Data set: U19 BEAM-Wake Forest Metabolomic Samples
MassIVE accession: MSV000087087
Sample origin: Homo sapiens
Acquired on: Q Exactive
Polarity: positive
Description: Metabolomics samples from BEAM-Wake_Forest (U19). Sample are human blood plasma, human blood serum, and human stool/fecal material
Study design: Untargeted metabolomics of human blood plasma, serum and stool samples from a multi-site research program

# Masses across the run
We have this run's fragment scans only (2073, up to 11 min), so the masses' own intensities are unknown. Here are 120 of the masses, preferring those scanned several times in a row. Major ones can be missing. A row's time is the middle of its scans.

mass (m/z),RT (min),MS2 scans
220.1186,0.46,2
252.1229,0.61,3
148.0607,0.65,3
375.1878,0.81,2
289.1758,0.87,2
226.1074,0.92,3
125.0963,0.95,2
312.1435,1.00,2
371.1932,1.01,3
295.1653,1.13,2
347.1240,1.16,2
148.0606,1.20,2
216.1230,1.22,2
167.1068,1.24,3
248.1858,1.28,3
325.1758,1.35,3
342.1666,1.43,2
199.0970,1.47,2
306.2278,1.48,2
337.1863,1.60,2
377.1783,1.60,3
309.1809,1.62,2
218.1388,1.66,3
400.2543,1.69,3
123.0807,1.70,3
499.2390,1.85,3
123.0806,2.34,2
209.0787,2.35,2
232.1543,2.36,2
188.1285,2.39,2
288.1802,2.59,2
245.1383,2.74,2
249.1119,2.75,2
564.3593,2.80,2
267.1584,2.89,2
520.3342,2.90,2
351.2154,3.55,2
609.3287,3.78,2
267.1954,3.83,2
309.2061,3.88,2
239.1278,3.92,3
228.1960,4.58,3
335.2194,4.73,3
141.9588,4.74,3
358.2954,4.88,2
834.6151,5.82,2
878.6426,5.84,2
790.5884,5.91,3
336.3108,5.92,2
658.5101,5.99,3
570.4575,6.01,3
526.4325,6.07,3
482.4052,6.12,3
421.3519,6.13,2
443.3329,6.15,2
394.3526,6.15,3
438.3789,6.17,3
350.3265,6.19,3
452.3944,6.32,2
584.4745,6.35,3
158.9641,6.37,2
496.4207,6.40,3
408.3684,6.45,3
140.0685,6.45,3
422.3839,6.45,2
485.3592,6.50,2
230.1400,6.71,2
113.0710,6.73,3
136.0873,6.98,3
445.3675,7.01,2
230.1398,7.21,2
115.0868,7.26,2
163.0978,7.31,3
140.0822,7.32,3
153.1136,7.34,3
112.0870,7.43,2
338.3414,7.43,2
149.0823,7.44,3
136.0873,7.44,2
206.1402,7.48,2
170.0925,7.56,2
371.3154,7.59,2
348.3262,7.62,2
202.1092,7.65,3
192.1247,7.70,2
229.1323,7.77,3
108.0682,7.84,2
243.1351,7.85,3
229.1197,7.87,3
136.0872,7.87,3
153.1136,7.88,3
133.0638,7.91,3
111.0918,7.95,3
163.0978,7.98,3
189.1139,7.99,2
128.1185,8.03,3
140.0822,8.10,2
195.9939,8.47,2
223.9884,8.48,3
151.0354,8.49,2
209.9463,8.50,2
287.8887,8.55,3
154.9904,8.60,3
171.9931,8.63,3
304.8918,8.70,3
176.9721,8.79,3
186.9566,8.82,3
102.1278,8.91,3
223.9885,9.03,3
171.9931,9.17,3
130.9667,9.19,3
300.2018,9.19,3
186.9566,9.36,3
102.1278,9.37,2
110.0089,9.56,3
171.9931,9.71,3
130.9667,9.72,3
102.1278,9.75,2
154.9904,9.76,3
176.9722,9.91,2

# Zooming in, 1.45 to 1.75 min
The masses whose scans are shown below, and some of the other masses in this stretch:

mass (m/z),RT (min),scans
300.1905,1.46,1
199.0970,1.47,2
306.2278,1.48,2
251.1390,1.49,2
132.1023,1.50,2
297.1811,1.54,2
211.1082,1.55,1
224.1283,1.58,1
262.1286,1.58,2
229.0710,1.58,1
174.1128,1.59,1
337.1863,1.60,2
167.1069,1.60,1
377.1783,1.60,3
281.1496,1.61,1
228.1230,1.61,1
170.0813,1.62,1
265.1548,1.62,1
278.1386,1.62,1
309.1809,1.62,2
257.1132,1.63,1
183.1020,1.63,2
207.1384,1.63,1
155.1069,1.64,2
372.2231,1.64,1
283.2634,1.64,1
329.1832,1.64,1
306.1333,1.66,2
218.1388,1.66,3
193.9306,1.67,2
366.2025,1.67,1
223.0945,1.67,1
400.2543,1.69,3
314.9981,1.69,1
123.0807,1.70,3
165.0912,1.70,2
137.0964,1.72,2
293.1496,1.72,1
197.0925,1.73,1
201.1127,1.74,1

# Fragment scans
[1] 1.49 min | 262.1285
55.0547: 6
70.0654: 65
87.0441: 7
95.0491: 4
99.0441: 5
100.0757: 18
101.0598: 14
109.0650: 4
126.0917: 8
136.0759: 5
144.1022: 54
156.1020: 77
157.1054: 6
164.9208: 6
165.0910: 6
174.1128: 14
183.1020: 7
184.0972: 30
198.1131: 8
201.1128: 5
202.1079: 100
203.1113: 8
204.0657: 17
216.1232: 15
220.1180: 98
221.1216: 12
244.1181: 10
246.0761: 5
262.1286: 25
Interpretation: C11H20NO6+; most likely C11H19NO6 as [M+H]+. No structure assigned. Likely class: Carboxylic acids and derivatives.
Peaks:
  55.0547 C4H7+
  70.0654 C4H8N+
  87.0441 C4H7O2+
  95.0491 C6H7O+
  99.0441 C5H7O2+
  100.0757 C5H10NO+
  101.0598 C5H9O2+
  109.0650 C7H9O+
  126.0917 C7H12NO+
  136.0759 C8H10NO+
  144.1022 C7H14NO2+
  156.1020 C8H14NO2+
  165.0910 C10H13O2+
  174.1128 C8H16NO3+ (C3H4O3 lost)
  183.1020 C10H15O3+ (CH5NO3 lost)
  184.0972 C9H14NO3+ (C2H6O3 lost)
  198.1131 C10H16NO3+ (CH2O2 + H2O lost)
  201.1128 C10H17O4+ (CH3NO2 lost)
  202.1079 C9H16NO4+ (C2H4O2 lost)
  216.1232 C10H18NO4+ (CH2O2 lost)
  220.1180 C9H18NO5+ (C2H2O lost)
  244.1181 C11H18NO5+ (H2O lost)
  262.1286 C11H20NO6+ precursor

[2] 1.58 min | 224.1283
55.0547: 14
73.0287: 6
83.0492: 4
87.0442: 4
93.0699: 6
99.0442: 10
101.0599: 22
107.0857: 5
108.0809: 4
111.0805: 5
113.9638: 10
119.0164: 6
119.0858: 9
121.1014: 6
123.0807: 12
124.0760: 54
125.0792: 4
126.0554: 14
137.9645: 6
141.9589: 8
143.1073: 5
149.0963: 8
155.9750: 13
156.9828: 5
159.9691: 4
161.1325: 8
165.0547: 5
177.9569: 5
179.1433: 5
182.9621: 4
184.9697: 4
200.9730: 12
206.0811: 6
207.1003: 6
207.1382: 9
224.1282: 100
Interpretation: Ion formula probably C12H18NO3+.
Peaks:
  55.0547 C4H7+
  73.0287 C3H5O2+
  83.0492 C5H7O+
  87.0442 C4H7O2+
  93.0699 C7H9+
  99.0442 C5H7O2+
  101.0599 C5H9O2+
  107.0857 C8H11+
  108.0809 C7H10N+
  111.0805 C7H11O+
  119.0858 C9H11+
  121.1014 C9H13+
  123.0807 C8H11O+
  124.0760 C7H10NO+
  126.0554 C6H8NO2+ (C6H10O lost)
  143.1073 C8H15O2+ (C4H3NO lost)
  149.0963 C10H13O+ (C2H5NO2 lost)
  165.0547 C9H9O3+ (C3H9N lost)
  224.1282 C12H18NO3+ precursor

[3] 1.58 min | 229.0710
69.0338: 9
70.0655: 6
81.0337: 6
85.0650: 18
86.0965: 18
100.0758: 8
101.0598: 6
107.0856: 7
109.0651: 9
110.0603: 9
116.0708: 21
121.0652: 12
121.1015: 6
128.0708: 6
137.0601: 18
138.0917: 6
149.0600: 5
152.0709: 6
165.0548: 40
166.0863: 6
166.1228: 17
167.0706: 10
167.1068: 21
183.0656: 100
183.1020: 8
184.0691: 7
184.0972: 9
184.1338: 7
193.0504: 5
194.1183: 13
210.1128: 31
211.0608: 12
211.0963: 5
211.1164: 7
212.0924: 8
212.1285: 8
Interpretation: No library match. Formula: undetermined. Losses from the precursor: H2O to 211.0608, CH2O2 to 183.0656, CH2O2 + H2O to 165.0548. By mass alone: 167.0706 C9H11O3+, 152.0709 C8H10NO2+, 137.0601 C8H9O2+, 121.0652 C8H9O+, 110.0603 C6H8NO+, 109.0651 C7H9O+, 101.0598 C5H9O2+, 85.0650 C5H9O+, 81.0337 C5H5O+, 70.0655 C4H8N+, 69.0338 C4H5O+.

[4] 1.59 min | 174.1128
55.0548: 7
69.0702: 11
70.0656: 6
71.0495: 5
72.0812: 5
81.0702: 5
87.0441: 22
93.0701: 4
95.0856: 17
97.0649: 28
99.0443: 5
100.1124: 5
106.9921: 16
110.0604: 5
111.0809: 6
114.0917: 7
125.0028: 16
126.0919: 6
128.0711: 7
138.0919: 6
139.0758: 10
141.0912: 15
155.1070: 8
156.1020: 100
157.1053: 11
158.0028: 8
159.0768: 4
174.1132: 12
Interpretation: The ion is C8H16NO3+.
Peaks:
  55.0548 C4H7+
  69.0702 C5H9+
  70.0656 C4H8N+
  71.0495 C4H7O+
  72.0812 C4H10N+
  81.0702 C6H9+ (C2H7NO3 lost)
  87.0441 C4H7O2+ (C4H9NO lost)
  93.0701 C7H9+
  95.0856 C7H11+ (CH5NO3 lost)
  97.0649 C6H9O+ (C2H7NO2 lost)
  99.0443 C5H7O2+ (C3H9NO lost)
  100.1124 C6H14N+ (C2H2O3 lost)
  110.0604 C6H8NO+
  111.0809 C7H11O+ (CH5NO2 lost)
  114.0917 C6H12NO+ (C2H4O2 lost)
  126.0919 C7H12NO+ (CH4O2 lost)
  128.0711 C6H10NO2+ (C2H6O lost)
  138.0919 C8H12NO+ (2 H2O lost)
  139.0758 C8H11O2+ (H2O + NH3 lost)
  156.1020 C8H14NO2+ (H2O lost)
  174.1132 C8H16NO3+ precursor

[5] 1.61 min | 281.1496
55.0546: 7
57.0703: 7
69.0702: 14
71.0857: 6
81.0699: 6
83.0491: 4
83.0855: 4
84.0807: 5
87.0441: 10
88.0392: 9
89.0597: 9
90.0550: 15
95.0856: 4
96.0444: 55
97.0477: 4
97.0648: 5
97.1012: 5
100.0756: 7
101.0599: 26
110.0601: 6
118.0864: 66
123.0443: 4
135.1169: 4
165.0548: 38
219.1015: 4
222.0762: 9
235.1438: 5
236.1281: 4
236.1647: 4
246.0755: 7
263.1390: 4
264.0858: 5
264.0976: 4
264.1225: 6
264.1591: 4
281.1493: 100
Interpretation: The ion is C14H21N2O4+.
Candidates for C14H20N2O4 [M+H]+, with the chance of each:
  2-(5-aminopentanoylamino)-3-(4-hydroxyphenyl)propanoic acid, NCCCCC(=O)NC(Cc1ccc(O)cc1)C(=O)O, p=0.11
  Val-Tyr, CC(C)C(N)C(=O)NC(Cc1ccc(O)cc1)C(=O)O, p=0.05
  something else, p=0.84
Peaks:
  55.0546 C4H7+
  57.0703 C4H9+
  69.0702 C5H9+
  71.0857 C5H11+
  81.0699 C6H9+
  83.0491 C5H7O+
  83.0855 C6H11+
  84.0807 C5H10N+
  87.0441 C4H7O2+
  88.0392 C3H6NO2+
  90.0550 C3H8NO2+
  95.0856 C7H11+
  96.0444 C5H6NO+
  97.0648 C6H9O+
  97.1012 C7H13+
  100.0756 C5H10NO+
  101.0599 C5H9O2+
  110.0601 C6H8NO+
  118.0864 C5H12NO2+
  123.0443 C7H7O2+
  135.1169 C10H15+
  165.0548 C9H9O3+
  219.1015 C13H15O3+ (CH6N2O lost)
  222.0762 C11H12NO4+ (C3H9N lost)
  235.1438 C13H19N2O2+ (CH2O2 lost)
  236.1281 C13H18NO3+ (CH3NO lost)
  263.1390 C14H19N2O3+ (H2O lost)
  264.1225 C14H18NO4+ (NH3 lost)
  281.1493 C14H21N2O4+ precursor

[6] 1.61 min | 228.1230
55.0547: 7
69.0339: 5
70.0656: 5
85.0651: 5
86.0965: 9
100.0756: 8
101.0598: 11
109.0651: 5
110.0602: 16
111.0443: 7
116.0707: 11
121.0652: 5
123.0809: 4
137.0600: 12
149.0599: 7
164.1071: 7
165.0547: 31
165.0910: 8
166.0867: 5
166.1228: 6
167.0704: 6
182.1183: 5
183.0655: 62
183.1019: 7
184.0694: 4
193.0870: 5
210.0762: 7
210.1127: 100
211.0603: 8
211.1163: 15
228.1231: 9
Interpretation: C11H18NO4+; most likely C11H17NO4 as [M+H]+. No structure assigned.
Peaks:
  55.0547 C4H7+
  69.0339 C4H5O+
  70.0656 C4H8N+
  85.0651 C5H9O+
  86.0965 C5H12N+
  100.0756 C5H10NO+
  101.0598 C5H9O2+
  109.0651 C7H9O+
  110.0602 C6H8NO+
  111.0443 C6H7O2+
  116.0707 C5H10NO2+
  121.0652 C8H9O+
  123.0809 C8H11O+
  137.0600 C8H9O2+ (C3H9NO2 lost)
  149.0599 C9H9O2+
  164.1071 C10H14NO+ (CH2O2 + H2O lost)
  165.0547 C9H9O3+
  165.0910 C10H13O2+ (CH5NO2 lost)
  166.0867 C9H12NO2+ (C2H6O2 lost)
  166.1228 C10H16NO+ (CH2O3 lost)
  167.0704 C9H11O3+ (C2H7NO lost)
  182.1183 C10H16NO2+ (CH2O2 lost)
  183.0655 C9H11O4+ (C2H7N lost)
  183.1019 C10H15O3+ (CH3NO lost)
  193.0870 C11H13O3+ (H2O + NH3 lost)
  210.1127 C11H16NO3+ (H2O lost)
  228.1231 C11H18NO4+ precursor

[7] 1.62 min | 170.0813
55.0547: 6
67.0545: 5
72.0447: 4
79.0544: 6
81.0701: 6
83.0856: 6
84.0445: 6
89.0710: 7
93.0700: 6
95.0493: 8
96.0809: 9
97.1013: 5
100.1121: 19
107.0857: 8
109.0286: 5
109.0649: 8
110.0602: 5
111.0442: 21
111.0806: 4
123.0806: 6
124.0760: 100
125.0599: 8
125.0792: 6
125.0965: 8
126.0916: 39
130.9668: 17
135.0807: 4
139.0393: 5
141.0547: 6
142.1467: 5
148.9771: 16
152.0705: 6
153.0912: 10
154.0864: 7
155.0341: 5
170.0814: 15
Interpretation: The ion is C8H12NO3+.
Peaks:
  55.0547 C4H7+
  67.0545 C5H7+
  72.0447 C3H6NO+ (C5H6O2 lost)
  79.0544 C6H7+ (C2H5NO3 lost)
  81.0701 C6H9+ (C2H3NO3 lost)
  83.0856 C6H11+ (C2HNO3 lost)
  84.0445 C4H6NO+ (C4H6O2 lost)
  93.0700 C7H9+ (CH3NO3 lost)
  95.0493 C6H7O+ (C2H5NO2 lost)
  96.0809 C6H10N+ (C2H2O3 lost)
  109.0286 C6H5O2+ (C2H7NO lost)
  109.0649 C7H9O+ (CH3NO2 lost)
  110.0602 C6H8NO+ (C2H4O2 lost)
  111.0442 C6H7O2+ (C2H5NO lost)
  111.0806 C7H11O+ (CHNO2 lost)
  124.0760 C7H10NO+ (CH2O2 lost)
  125.0599 C7H9O2+ (CH3NO lost)
  126.0916 C7H12NO+ (CO2 lost)
  139.0393 C7H7O3+ (CH5N lost)
  141.0547 C7H9O3+ (CH3N lost)
  152.0705 C8H10NO2+ (H2O lost)
  170.0814 C8H12NO3+ precursor

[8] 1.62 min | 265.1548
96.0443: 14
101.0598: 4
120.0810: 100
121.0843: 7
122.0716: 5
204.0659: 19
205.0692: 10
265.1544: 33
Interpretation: C14H21N2O3+; most likely C14H20N2O3 as [M+H]+. No structure assigned.
Candidates for C14H20N2O3 [M+H]+, with the chance of each:
  Phenylalanylvaline, CC(C)C(NC(=O)C(N)Cc1ccccc1)C(=O)O, p=0.22
  something else, p=0.78
Peaks:
  96.0443 C5H6NO+
  101.0598 C5H9O2+
  120.0810 C8H10N+
  265.1544 C14H21N2O3+ precursor

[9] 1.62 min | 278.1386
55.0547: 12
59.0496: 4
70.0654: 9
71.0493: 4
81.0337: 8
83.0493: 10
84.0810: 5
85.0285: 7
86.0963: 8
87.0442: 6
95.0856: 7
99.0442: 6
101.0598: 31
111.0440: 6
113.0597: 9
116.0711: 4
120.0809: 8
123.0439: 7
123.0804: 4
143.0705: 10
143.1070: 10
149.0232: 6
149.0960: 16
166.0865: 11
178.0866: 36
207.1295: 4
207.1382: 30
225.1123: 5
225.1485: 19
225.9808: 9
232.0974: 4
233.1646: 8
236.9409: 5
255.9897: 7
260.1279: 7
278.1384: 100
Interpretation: C15H20NO4+; most likely C15H19NO4 as [M+H]+. No structure assigned.
Peaks:
  55.0547 C4H7+
  59.0496 C3H7O+
  70.0654 C4H8N+
  71.0493 C4H7O+
  81.0337 C5H5O+
  83.0493 C5H7O+
  84.0810 C5H10N+
  85.0285 C4H5O2+
  86.0963 C5H12N+
  87.0442 C4H7O2+
  95.0856 C7H11+
  99.0442 C5H7O2+
  101.0598 C5H9O2+
  111.0440 C6H7O2+
  113.0597 C6H9O2+
  116.0711 C5H10NO2+
  120.0809 C8H10N+
  123.0439 C7H7O2+
  123.0804 C8H11O+
  143.0705 C7H11O3+
  143.1070 C8H15O2+
  149.0232 C8H5O3+
  149.0960 C10H13O+
  166.0865 C9H12NO2+
  178.0866 C10H12NO2+
  207.1382 C13H19O2+ (C2HNO2 lost)
  225.1123 C12H17O4+ (C3H3N lost)
  232.0974 C13H14NO3+ (C2H6O lost)
  260.1279 C15H18NO3+ (H2O lost)
  278.1384 C15H20NO4+ precursor

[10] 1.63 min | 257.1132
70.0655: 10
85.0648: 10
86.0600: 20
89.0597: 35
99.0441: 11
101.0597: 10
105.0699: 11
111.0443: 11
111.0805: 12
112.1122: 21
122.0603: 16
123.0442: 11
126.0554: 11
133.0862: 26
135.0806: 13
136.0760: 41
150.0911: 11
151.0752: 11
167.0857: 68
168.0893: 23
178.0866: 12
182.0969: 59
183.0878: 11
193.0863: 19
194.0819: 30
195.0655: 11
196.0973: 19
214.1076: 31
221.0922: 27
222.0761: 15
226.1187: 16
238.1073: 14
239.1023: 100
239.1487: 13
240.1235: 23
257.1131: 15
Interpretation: C11H17N2O5+; most likely C11H16N2O5 as [M+H]+. No structure assigned.
Peaks:
  70.0655 C4H8N+
  85.0648 C5H9O+
  86.0600 C4H8NO+
  89.0597 C4H9O2+
  99.0441 C5H7O2+
  101.0597 C5H9O2+
  105.0699 C8H9+
  111.0443 C6H7O2+
  111.0805 C7H11O+
  112.1122 C7H14N+
  122.0603 C7H8NO+
  123.0442 C7H7O2+
  126.0554 C6H8NO2+
  133.0862 C6H13O3+
  135.0806 C9H11O+
  136.0760 C8H10NO+
  150.0911 C9H12NO+
  151.0752 C9H11O2+
  178.0866 C10H12NO2+ (CH5NO3 lost)
  194.0819 C10H12NO3+ (CH5NO2 lost)
  195.0655 C10H11O4+ (CH6N2O lost)
  196.0973 C10H14NO3+ (CH3NO2 lost)
  214.1076 C10H16NO4+ (HNCO lost)
  221.0922 C11H13N2O3+ (2 H2O lost)
  222.0761 C11H12NO4+ (H2O + NH3 lost)
  239.1023 C11H15N2O4+ (H2O lost)
  257.1131 C11H17N2O5+ precursor

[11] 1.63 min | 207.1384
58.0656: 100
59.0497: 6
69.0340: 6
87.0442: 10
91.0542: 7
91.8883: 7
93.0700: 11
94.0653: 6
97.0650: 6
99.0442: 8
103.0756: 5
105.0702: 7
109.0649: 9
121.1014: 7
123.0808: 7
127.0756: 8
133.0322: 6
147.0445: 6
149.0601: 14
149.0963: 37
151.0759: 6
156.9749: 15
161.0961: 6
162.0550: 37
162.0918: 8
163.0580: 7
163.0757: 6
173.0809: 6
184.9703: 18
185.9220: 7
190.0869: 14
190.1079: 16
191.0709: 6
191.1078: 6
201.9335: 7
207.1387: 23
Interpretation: The ion is C13H19O2+. A better scan would help confirm this. Some main peaks are unassigned, so the spectrum may be mixed.

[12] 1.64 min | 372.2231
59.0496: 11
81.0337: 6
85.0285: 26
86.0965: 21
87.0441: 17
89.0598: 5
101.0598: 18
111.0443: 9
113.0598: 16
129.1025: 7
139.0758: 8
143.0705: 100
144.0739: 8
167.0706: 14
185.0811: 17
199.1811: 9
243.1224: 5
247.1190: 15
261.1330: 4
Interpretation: Ion formula probably C15H34NO9+.
Peaks:
  59.0496 C3H7O+
  81.0337 C5H5O+
  85.0285 C4H5O2+
  87.0441 C4H7O2+
  89.0598 C4H9O2+
  101.0598 C5H9O2+
  111.0443 C6H7O2+
  113.0598 C6H9O2+
  139.0758 C8H11O2+
  143.0705 C7H11O3+
  167.0706 C9H11O3+
  185.0811 C9H13O4+
  243.1224 C12H19O5+
  261.1330 C12H21O6+

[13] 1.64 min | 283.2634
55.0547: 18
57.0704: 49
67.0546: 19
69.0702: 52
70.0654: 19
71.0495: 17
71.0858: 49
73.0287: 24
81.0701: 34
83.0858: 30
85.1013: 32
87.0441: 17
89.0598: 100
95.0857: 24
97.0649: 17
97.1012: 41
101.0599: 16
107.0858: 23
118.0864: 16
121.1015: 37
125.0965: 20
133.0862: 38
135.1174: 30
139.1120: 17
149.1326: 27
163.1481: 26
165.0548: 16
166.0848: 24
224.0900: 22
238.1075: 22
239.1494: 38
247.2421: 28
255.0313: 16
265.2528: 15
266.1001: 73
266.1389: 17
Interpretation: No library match. Formula: undetermined. Losses from the precursor: H2O to 265.2528, 2 H2O to 247.2421. By mass alone: 139.1120 C9H15O+, 125.0965 C8H13O+, 101.0599 C5H9O2+, 97.1012 C7H13+, 97.0649 C6H9O+, 95.0857 C7H11+, 89.0598 C4H9O2+, 87.0441 C4H7O2+, 85.1013 C6H13+, 83.0858 C6H11+, 81.0701 C6H9+, 73.0287 C3H5O2+, 71.0858 C5H11+, 71.0495 C4H7O+, 70.0654 C4H8N+, 69.0702 C5H9+, 67.0546 C5H7+, 57.0704 C4H9+, 55.0547 C4H7+. Commonly read as 89.0598 (polyethylene glycol unit), 70.0654 (proline immonium), though other structures fit.

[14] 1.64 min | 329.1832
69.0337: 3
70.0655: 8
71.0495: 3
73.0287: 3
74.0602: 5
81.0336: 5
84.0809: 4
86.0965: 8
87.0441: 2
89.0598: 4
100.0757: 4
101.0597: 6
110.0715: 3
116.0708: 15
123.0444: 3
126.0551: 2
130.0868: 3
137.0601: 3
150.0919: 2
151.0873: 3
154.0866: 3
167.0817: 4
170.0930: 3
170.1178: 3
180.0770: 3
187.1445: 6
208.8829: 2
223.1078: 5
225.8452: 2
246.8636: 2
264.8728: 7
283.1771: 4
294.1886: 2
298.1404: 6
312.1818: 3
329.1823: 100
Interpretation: Ion formula probably C14H25N4O5+. A better scan would help confirm this.
Peaks:
  69.0337 C4H5O+
  70.0655 C4H8N+
  71.0495 C4H7O+
  73.0287 C3H5O2+
  74.0602 C3H8NO+
  81.0336 C5H5O+
  84.0809 C5H10N+
  86.0965 C5H12N+
  87.0441 C4H7O2+
  89.0598 C4H9O2+
  100.0757 C5H10NO+
  101.0597 C5H9O2+
  110.0715 C5H8N3+
  116.0708 C5H10NO2+
  123.0444 C7H7O2+
  126.0551 C6H8NO2+
  130.0868 C6H12NO2+
  137.0601 C8H9O2+
  150.0919 C9H12NO+
  151.0873 C8H11N2O+
  154.0866 C8H12NO2+
  167.0817 C8H11N2O2+
  170.0930 C7H12N3O2+
  170.1178 C9H16NO2+
  180.0770 C8H10N3O2+
  187.1445 C9H19N2O2+
  223.1078 C11H15N2O3+
  283.1771 C13H23N4O3+ (CH2O2 lost)
  298.1404 C13H20N3O5+ (CH5N lost)
  329.1823 C14H25N4O5+ precursor

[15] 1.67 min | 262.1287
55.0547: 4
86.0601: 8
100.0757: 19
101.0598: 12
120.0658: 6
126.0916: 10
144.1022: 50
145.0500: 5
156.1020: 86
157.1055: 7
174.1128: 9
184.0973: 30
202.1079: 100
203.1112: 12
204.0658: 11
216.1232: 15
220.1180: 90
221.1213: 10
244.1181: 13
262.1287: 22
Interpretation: C11H20NO6+; most likely C11H19NO6 as [M+H]+. No structure assigned. Likely class: Carboxylic acids and derivatives.
Peaks:
  55.0547 C4H7+
  86.0601 C4H8NO+
  100.0757 C5H10NO+
  101.0598 C5H9O2+
  120.0658 C4H10NO3+
  126.0916 C7H12NO+
  144.1022 C7H14NO2+
  145.0500 C6H9O4+
  156.1020 C8H14NO2+
  174.1128 C8H16NO3+ (C3H4O3 lost)
  184.0973 C9H14NO3+ (C2H6O3 lost)
  202.1079 C9H16NO4+ (C2H4O2 lost)
  216.1232 C10H18NO4+ (CH2O2 lost)
  220.1180 C9H18NO5+ (C2H2O lost)
  244.1181 C11H18NO5+ (H2O lost)
  262.1287 C11H20NO6+ precursor

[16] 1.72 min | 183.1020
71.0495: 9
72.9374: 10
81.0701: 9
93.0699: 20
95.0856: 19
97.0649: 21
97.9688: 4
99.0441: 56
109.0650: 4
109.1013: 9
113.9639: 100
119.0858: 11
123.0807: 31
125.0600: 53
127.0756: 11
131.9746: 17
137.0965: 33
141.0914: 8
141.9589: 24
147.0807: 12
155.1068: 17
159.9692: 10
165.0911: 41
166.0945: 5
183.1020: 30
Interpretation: C10H15O3+; most likely C10H14O3 as [M+H]+. No structure assigned.
Peaks:
  71.0495 C4H7O+
  81.0701 C6H9+
  93.0699 C7H9+ (C3H6O3 lost)
  95.0856 C7H11+ (C3H4O3 lost)
  97.0649 C6H9O+ (C4H6O2 lost)
  99.0441 C5H7O2+ (C5H8O lost)
  109.0650 C7H9O+ (C3H6O2 lost)
  109.1013 C8H13+ (C2H2O3 lost)
  119.0858 C9H11+ (CH2O2 + H2O lost)
  123.0807 C8H11O+ (C2H4O2 lost)
  125.0600 C7H9O2+ (C3H6O lost)
  127.0756 C7H11O2+ (C3H4O lost)
  137.0965 C9H13O+ (CH2O2 lost)
  141.0914 C8H13O2+ (C2H2O lost)
  147.0807 C10H11O+ (2 H2O lost)
  155.1068 C9H15O2+ (CO lost)
  165.0911 C10H13O2+ (H2O lost)
  183.1020 C10H15O3+ precursor

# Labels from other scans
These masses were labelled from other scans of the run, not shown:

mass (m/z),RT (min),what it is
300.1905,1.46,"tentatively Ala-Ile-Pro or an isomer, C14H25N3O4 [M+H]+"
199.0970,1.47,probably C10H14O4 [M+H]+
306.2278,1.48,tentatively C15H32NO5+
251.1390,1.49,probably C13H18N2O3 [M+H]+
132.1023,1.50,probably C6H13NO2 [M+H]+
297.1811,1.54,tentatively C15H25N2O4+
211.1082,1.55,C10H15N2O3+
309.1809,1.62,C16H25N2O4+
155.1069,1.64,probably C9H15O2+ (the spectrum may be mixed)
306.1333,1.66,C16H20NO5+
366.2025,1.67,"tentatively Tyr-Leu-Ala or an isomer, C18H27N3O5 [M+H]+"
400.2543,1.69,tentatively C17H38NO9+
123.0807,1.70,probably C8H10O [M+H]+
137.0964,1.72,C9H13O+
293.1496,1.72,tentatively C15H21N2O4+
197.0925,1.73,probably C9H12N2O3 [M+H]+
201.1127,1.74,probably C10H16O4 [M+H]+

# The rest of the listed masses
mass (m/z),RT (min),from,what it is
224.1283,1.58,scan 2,tentatively C12H18NO3+
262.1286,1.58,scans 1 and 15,probably C11H19NO6 [M+H]+
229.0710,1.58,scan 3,unassigned
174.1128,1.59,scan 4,C8H16NO3+
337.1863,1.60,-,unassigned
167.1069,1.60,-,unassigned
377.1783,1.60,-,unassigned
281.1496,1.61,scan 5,C14H21N2O4+
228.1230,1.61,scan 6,probably C11H17NO4 [M+H]+
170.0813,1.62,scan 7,C8H12NO3+
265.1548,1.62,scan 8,probably C14H20N2O3 [M+H]+
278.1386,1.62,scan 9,probably C15H19NO4 [M+H]+
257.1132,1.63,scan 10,probably C11H16N2O5 [M+H]+
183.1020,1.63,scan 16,probably C10H14O3 [M+H]+
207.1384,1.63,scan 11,probably C13H19O2+ (the spectrum may be mixed)
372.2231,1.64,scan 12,tentatively C15H34NO9+
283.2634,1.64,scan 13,unassigned
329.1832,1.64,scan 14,tentatively C14H25N4O5+
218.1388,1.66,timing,probably [M+NH4]+ of the molecule that gives 201.1127 (C10H16O4)
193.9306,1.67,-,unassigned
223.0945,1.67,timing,probably [M+Na]+ of the molecule that gives 201.1127 (C10H16O4)
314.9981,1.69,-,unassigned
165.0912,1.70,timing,probably [M+H-H2O]+ of the molecule that gives 183.1020 (C10H14O3)

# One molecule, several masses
- At 1.63 min, 2 masses probably come from one molecule, C10H14O3: 183.1020 [M+H]+ and 165.0912 [M+H-H2O]+.
- At 1.74 min, 3 masses probably come from one molecule, C10H16O4: 201.1127 [M+H]+, 223.0945 [M+Na]+ and 218.1388 [M+NH4]+.